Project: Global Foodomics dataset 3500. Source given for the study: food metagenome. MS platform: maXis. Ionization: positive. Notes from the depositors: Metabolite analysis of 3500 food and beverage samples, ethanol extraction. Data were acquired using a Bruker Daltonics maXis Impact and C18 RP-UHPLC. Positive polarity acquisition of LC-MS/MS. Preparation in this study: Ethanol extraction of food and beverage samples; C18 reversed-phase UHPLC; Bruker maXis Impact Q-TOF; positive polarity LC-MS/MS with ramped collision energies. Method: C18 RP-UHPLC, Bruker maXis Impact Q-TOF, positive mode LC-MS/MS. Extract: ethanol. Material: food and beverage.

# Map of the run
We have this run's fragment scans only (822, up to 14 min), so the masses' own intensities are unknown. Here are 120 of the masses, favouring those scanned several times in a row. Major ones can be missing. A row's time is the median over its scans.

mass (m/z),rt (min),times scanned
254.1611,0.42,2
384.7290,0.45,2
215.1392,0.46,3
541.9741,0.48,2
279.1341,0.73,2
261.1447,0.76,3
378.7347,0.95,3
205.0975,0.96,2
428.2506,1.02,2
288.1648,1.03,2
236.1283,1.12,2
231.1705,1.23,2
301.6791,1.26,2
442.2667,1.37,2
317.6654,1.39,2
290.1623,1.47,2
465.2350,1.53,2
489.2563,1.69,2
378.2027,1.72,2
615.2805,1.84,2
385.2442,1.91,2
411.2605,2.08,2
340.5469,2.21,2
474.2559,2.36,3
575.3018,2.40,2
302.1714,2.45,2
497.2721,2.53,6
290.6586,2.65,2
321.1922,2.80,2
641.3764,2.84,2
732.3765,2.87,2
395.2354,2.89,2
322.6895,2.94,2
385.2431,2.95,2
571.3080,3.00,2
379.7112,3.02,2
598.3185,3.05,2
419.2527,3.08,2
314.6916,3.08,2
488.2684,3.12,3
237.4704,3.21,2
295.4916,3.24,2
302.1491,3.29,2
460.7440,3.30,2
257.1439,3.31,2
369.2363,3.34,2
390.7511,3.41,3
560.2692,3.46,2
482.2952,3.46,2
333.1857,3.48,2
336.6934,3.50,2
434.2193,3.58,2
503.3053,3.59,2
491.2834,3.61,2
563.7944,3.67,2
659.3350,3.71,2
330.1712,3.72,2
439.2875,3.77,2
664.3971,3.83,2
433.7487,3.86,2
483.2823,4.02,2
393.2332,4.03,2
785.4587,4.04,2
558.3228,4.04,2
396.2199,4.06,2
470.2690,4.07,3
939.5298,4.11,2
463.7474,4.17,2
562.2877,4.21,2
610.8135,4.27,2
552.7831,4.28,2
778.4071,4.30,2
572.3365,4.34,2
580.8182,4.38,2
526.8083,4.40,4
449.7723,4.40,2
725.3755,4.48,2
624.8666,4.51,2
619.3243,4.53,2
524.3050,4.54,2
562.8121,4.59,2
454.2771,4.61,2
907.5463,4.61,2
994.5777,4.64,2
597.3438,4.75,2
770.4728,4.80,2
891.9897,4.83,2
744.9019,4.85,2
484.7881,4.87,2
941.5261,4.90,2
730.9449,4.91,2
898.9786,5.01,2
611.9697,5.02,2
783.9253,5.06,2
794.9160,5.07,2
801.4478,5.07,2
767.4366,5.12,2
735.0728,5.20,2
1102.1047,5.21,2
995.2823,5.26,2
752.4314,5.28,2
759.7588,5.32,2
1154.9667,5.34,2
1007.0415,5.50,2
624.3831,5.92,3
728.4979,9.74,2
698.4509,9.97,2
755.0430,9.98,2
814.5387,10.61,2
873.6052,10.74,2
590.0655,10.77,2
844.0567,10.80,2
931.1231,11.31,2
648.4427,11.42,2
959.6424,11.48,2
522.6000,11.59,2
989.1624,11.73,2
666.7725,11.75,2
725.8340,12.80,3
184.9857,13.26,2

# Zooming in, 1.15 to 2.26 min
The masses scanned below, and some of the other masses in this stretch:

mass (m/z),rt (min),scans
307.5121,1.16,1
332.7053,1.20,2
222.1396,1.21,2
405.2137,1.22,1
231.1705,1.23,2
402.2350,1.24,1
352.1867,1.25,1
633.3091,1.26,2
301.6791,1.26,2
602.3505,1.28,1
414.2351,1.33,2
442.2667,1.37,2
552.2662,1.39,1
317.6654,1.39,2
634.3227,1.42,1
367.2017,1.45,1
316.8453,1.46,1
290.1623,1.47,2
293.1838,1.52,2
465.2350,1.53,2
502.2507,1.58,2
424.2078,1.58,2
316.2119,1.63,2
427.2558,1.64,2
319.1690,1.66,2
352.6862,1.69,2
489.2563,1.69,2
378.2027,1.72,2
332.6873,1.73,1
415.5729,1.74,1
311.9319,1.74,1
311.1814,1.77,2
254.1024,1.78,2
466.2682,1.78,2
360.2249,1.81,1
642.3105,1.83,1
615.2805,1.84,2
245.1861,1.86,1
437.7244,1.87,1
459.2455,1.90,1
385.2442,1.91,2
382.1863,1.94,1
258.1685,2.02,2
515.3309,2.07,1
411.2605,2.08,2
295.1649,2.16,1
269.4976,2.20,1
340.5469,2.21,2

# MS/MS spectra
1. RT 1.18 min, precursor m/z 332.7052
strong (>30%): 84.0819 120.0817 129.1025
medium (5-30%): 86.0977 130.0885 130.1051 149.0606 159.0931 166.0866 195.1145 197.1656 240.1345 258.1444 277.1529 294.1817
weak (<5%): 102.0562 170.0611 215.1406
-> Fragments with one fitting formula: 120.0817 C8H10N+, 84.0819 C5H10N+. No confident formula. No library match.

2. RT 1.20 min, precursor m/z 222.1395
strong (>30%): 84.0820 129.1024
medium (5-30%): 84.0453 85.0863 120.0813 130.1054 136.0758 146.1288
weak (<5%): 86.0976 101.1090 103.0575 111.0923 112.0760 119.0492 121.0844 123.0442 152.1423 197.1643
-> Fragments with one fitting formula: 146.1288 C6H16N3O+. No confident formula. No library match.

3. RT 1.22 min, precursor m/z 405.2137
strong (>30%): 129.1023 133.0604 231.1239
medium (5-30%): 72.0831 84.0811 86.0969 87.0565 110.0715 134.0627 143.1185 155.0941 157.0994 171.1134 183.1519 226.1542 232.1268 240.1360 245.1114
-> Fragments with one fitting formula: 143.1185 C7H15N2O+, 110.0715 C5H8N3+, 86.0969 C5H12N+, 84.0811 C5H10N+. No confident formula. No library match.

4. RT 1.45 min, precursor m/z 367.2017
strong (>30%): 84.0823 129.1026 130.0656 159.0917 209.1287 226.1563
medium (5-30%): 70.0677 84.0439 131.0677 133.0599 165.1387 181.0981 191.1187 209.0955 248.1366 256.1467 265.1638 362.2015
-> Candidate ion formulas, none certain: C22H27N2O3+, score 0.79. Top candidate: [M+H]+ of C22H26N2O3. Under C22H27N2O3+: assigned product ions: 209.1287 C11H17N2O2+, 191.1187 C11H15N2O+, 181.0981 C9H13N2O2+, 165.1387 C10H17N2+, 159.0917 C10H11N2+, 130.0656 C9H8N+, 129.1026 C6H13N2O+, 84.0439 C4H6NO+. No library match.

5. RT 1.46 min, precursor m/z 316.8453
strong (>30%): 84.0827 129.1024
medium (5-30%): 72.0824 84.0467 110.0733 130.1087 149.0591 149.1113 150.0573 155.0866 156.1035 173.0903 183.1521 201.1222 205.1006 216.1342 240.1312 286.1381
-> No confident formula. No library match.

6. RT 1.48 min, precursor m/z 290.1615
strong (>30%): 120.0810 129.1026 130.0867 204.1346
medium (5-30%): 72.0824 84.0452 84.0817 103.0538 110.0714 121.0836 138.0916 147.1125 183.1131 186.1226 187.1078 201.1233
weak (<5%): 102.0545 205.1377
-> Fragments with one fitting formula: 130.0867 C6H12NO2+, 120.0810 C8H10N+, 110.0714 C5H8N3+, 84.0817 C5H10N+, 84.0452 C4H6NO+. Candidate ion formulas, none certain: C14H20N5O2+, score 0.23. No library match.

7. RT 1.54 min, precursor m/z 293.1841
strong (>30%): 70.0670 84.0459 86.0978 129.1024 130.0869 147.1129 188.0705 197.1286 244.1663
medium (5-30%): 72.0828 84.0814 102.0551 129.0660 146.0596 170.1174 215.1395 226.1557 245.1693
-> Fragments with one fitting formula: 147.1129 C6H15N2O2+, 130.0869 C6H12NO2+, 129.0660 C5H9N2O2+, 102.0551 C4H8NO2+, 84.0814 C5H10N+. No confident formula. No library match.

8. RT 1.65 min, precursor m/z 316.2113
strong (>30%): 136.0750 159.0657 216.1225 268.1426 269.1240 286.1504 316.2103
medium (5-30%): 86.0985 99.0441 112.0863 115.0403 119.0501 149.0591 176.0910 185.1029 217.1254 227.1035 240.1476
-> Tentative composition C16H30NO5+. This scan alone may not settle the call.

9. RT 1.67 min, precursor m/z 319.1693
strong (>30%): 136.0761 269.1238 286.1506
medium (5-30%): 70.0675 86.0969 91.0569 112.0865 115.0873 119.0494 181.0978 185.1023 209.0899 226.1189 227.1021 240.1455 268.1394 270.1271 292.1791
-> Fragments with one fitting formula: 115.0873 C5H11N2O+, 86.0969 C5H12N+. No confident formula. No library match.

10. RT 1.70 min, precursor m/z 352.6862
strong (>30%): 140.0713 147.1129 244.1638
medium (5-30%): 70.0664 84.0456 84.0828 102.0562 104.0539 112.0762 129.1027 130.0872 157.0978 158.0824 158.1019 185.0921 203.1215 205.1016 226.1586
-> Fragments with one fitting formula: 147.1129 C6H15N2O2+, 140.0713 C7H10NO2+, 130.0872 C6H12NO2+, 129.1027 C6H13N2O+, 112.0762 C6H10NO+. No confident formula. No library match.

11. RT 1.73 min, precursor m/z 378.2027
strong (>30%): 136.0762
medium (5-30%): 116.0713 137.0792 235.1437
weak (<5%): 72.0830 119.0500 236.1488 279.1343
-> Likely Tyr-Val-Pro, CC(C)C(NC(=O)C(N)Cc1ccc(O)cc1)C(=O)N1CCCC1C(=O)O or a close isomer (C19H27N3O5, [M+H]+). Estimated probability 0.79.
Assigned peaks:
279.1343 C14H19N2O4+ loss of C5H9NO
136.0762 C8H10NO+
116.0713 C5H10NO2+

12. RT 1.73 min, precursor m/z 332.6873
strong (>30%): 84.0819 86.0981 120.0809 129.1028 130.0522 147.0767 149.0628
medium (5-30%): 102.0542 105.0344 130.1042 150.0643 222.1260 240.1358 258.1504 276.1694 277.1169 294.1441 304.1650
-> Fragments with one fitting formula: 129.1028 C6H13N2O+, 120.0809 C8H10N+, 84.0819 C5H10N+. No confident formula. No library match.

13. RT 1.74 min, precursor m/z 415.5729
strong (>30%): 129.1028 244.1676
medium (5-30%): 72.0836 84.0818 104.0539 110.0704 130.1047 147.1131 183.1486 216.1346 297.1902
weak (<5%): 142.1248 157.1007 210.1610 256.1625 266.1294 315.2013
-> Fragments with one fitting formula: 147.1131 C6H15N2O2+, 129.1028 C6H13N2O+, 84.0818 C5H10N+. No confident formula. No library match.

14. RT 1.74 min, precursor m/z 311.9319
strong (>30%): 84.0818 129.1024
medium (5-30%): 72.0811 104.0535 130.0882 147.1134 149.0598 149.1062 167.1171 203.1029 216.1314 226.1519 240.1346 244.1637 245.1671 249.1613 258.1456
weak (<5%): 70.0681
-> Fragments with one fitting formula: 84.0818 C5H10N+, 72.0811 C4H10N+. No confident formula. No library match.

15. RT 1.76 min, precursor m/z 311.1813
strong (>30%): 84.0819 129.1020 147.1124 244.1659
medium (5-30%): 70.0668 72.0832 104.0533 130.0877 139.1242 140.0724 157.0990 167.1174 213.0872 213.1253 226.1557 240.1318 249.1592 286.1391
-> Fragments with one fitting formula: 139.1242 C8H15N2+, 84.0819 C5H10N+. No confident formula. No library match.

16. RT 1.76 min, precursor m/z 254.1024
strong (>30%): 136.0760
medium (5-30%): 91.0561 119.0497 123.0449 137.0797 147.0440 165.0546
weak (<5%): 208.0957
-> Tentatively N-Lactoyl-tyrosine (N-Lac-Tyr), CC(O)C(=O)NC(Cc1ccc(O)cc1)C(=O)O (C12H15NO5, [M+H]+). Estimated probability 0.67.
Possible structures for C12H15NO5 [M+H]+ (probability):
N-Lactoyl-tyrosine (N-Lac-Tyr), CC(O)C(=O)NC(Cc1ccc(O)cc1)C(=O)O (0.67)
none of these (0.33)
Assigned peaks:
165.0546 C9H9O3+ loss of C3H7NO2
147.0440 C9H7O2+ loss of C3H9NO3
136.0760 C8H10NO+ loss of C4H6O4
123.0449 C7H7O2+ loss of C5H9NO3
119.0497 C8H7O+ loss of C4H9NO4

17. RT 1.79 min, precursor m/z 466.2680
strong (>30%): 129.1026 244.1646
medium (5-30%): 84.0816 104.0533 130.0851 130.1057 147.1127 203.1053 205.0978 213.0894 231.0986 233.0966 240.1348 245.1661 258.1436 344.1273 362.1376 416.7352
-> Fragments with one fitting formula: 147.1127 C6H15N2O2+, 84.0816 C5H10N+. No confident formula. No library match.

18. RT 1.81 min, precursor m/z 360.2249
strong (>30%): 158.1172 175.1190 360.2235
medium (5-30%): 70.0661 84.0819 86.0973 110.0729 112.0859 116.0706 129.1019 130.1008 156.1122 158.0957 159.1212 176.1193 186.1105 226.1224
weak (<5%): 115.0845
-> Fragments with one fitting formula: 116.0706 C5H10NO2+, 86.0973 C5H12N+, 84.0819 C5H10N+, 70.0661 C4H8N+. No confident formula. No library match. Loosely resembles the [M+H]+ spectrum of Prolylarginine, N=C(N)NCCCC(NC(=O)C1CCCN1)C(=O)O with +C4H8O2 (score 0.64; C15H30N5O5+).

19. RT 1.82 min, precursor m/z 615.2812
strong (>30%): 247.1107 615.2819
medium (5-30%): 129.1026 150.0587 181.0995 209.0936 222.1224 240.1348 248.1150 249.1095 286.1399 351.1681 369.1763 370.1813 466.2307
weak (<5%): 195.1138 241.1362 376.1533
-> Ion C26H43N6O9S+, likely [M+H]+ of C26H42N6O9S; structure open. Estimated probability 0.94.
Possible structures for C26H42N6O9S [M+H]+ (probability):
CSCCC(NC(=O)C1CCCN1C(=O)C(CCC(=O)O)NC(=O)C(CCCCN)NC(=O)C1CCC(=O)N1)C(=O)O (in silico) (0.23)
none of these (0.77)
Assigned peaks:
615.2819 C26H43N6O9S+ precursor
240.1348 C11H18N3O3+
209.0936 C10H13N2O3+
195.1138 C10H15N2O2+
150.0587 C5H12NO2S+
129.1026 C6H13N2O+

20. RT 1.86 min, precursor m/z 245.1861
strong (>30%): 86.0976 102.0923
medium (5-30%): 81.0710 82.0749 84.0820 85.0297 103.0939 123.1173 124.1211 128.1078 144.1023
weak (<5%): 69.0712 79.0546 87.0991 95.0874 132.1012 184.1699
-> Ion C12H25N2O3+, likely [M+H]+ of C12H24N2O3; structure open. Estimated probability 0.96.
Assigned peaks:
144.1023 C7H14NO2+ loss of C5H11NO
128.1078 C7H14NO+ loss of C5H11NO2
123.1173 C9H15+ loss of C3H10N2O3
102.0923 C5H12NO+ loss of C7H13NO2
86.0976 C5H12N+ loss of C7H13NO3
85.0297 C4H5O2+ loss of C8H20N2O
84.0820 C5H10N+ loss of C7H15NO3
81.0710 C6H9+ loss of C6H16N2O3
79.0546 C6H7+

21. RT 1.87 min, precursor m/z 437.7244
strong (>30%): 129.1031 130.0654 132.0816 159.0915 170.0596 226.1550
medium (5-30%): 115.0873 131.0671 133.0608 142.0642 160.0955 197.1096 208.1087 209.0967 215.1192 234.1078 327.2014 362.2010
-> Fragments with one fitting formula: 132.0816 C9H10N+, 130.0654 C9H8N+, 129.1031 C6H13N2O+, 115.0873 C5H11N2O+. No confident formula. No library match.

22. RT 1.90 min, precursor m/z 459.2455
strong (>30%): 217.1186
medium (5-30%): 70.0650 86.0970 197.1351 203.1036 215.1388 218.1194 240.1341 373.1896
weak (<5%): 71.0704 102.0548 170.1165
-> Ion C20H35N4O8+, likely [M+H]+ of C20H34N4O8; structure open. Estimated probability 0.91.
Possible structures for C20H34N4O8 [M+H]+ (probability):
CCC(C)C(NC(=O)C(N)CCC(=O)O)C(=O)N1CCCC1C(=O)NC(C(=O)O)C(C)O (in silico) (0.16)
CC(C)CC(NC(=O)C(N)CCC(=O)O)C(=O)N1CCCC1C(=O)NC(C(=O)O)C(C)O (in silico) (0.04)
none of these (0.80)
Assigned peaks:
373.1896 C19H25N4O4+
240.1341 C11H18N3O3+
217.1186 C9H17N2O4+
215.1388 C10H19N2O3+
203.1036 C8H15N2O4+
102.0548 C4H8NO2+
86.0970 C5H12N+
70.0650 C4H8N+

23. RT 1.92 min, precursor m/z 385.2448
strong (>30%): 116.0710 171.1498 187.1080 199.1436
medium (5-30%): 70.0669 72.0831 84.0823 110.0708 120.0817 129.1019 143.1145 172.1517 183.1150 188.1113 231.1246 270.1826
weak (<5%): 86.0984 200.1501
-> Ion C18H33N4O5+, likely [M+H]+ of C18H32N4O5; structure open. Estimated probability 0.98.
Possible structures for C18H32N4O5 [M+H]+ (probability):
CC(NC(=O)C(NC(=O)C(N)C(C)C)C(C)C)C(=O)N1CCCC1C(=O)O (in silico) (0.22)
none of these (0.78)
Assigned peaks:
270.1826 C13H24N3O3+ loss of C5H9NO2
231.1246 C11H19O5+ loss of C7H14N4
187.1080 C8H15N2O3+ loss of C10H18N2O2
171.1498 C9H19N2O+
129.1019 C6H13N2O+
120.0817 C8H10N+
116.0710 C5H10NO2+
110.0708 C5H8N3+

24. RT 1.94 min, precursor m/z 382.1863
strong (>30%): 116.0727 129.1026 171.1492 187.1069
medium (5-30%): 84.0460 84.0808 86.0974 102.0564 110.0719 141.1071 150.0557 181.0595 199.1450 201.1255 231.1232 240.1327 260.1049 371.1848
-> Fragments with one fitting formula: 86.0974 C5H12N+, 84.0808 C5H10N+. No confident formula. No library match.

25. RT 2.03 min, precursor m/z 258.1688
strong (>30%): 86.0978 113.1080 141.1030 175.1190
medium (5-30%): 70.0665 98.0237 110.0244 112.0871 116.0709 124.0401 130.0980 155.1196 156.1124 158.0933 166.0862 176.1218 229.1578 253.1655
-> Tentative composition C13H24NO4+. This spectrum alone may not be enough to confirm it.

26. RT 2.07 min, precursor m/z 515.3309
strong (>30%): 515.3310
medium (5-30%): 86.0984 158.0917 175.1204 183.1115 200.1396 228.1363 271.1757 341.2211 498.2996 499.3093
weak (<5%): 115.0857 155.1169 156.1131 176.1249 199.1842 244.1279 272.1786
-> Ion C22H43N8O6+, likely [M+H]+ of C22H42N8O6; structure open. Estimated probability 0.97.
Assigned peaks:
515.3310 C22H43N8O6+ precursor
271.1757 C10H21N7O2+•
244.1279 C8H16N6O3+•
200.1396 C9H18N3O2+
175.1204 C6H15N4O2+
156.1131 C7H14N3O+

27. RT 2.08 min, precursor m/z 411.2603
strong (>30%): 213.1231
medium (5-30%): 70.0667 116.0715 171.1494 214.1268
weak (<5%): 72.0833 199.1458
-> The ion is C20H35N4O5+. This scan alone may not settle the call.

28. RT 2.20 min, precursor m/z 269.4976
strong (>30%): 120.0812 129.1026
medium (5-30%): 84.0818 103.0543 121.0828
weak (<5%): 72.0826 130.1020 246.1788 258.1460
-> No confident formula. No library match.

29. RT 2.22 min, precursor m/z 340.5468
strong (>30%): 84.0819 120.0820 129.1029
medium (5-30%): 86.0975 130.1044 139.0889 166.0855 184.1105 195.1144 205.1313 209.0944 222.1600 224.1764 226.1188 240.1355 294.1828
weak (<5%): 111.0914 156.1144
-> Fragments with one fitting formula: 129.1029 C6H13N2O+, 120.0820 C8H10N+, 86.0975 C5H12N+, 84.0819 C5H10N+. No confident formula. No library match.

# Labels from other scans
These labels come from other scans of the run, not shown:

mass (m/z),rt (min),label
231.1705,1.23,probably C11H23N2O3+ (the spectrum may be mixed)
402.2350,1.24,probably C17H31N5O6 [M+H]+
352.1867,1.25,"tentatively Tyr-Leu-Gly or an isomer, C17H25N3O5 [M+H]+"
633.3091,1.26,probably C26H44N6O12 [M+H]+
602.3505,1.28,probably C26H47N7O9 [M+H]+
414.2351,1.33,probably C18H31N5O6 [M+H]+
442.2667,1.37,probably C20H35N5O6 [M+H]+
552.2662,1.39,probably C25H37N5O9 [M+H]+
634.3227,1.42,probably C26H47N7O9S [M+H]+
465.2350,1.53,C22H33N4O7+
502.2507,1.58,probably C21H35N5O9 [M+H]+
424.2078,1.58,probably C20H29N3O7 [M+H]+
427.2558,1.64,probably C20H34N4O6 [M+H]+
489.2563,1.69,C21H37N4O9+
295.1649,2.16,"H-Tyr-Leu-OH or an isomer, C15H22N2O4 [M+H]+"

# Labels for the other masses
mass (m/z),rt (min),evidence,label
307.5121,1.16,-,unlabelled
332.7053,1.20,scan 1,unlabelled
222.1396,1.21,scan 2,unlabelled
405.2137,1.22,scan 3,unlabelled
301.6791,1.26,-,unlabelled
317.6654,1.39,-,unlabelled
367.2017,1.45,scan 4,unlabelled
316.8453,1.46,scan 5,unlabelled
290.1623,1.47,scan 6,unlabelled
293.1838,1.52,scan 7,unlabelled
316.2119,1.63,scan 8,tentatively C16H30NO5+
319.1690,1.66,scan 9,unlabelled
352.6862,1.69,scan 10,unlabelled
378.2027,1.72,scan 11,"likely Tyr-Val-Pro or an isomer, C19H27N3O5 [M+H]+"
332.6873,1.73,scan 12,unlabelled
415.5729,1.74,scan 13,unlabelled
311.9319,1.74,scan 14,unlabelled
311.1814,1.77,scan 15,unlabelled
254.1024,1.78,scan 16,"tentatively N-Lactoyl-tyrosine (N-Lac-Tyr), C12H15NO5 [M+H]+"
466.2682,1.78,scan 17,unlabelled
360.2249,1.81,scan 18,unlabelled
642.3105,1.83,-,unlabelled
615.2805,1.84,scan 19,probably C26H42N6O9S [M+H]+
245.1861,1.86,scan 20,probably C12H24N2O3 [M+H]+
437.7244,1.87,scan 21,unlabelled
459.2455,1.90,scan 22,probably C20H34N4O8 [M+H]+
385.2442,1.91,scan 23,probably C18H32N4O5 [M+H]+
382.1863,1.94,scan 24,unlabelled
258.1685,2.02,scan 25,tentatively C13H24NO4+
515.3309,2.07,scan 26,probably C22H42N8O6 [M+H]+
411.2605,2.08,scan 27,probably C20H35N4O5+
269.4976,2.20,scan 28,unlabelled
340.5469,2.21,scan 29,unlabelled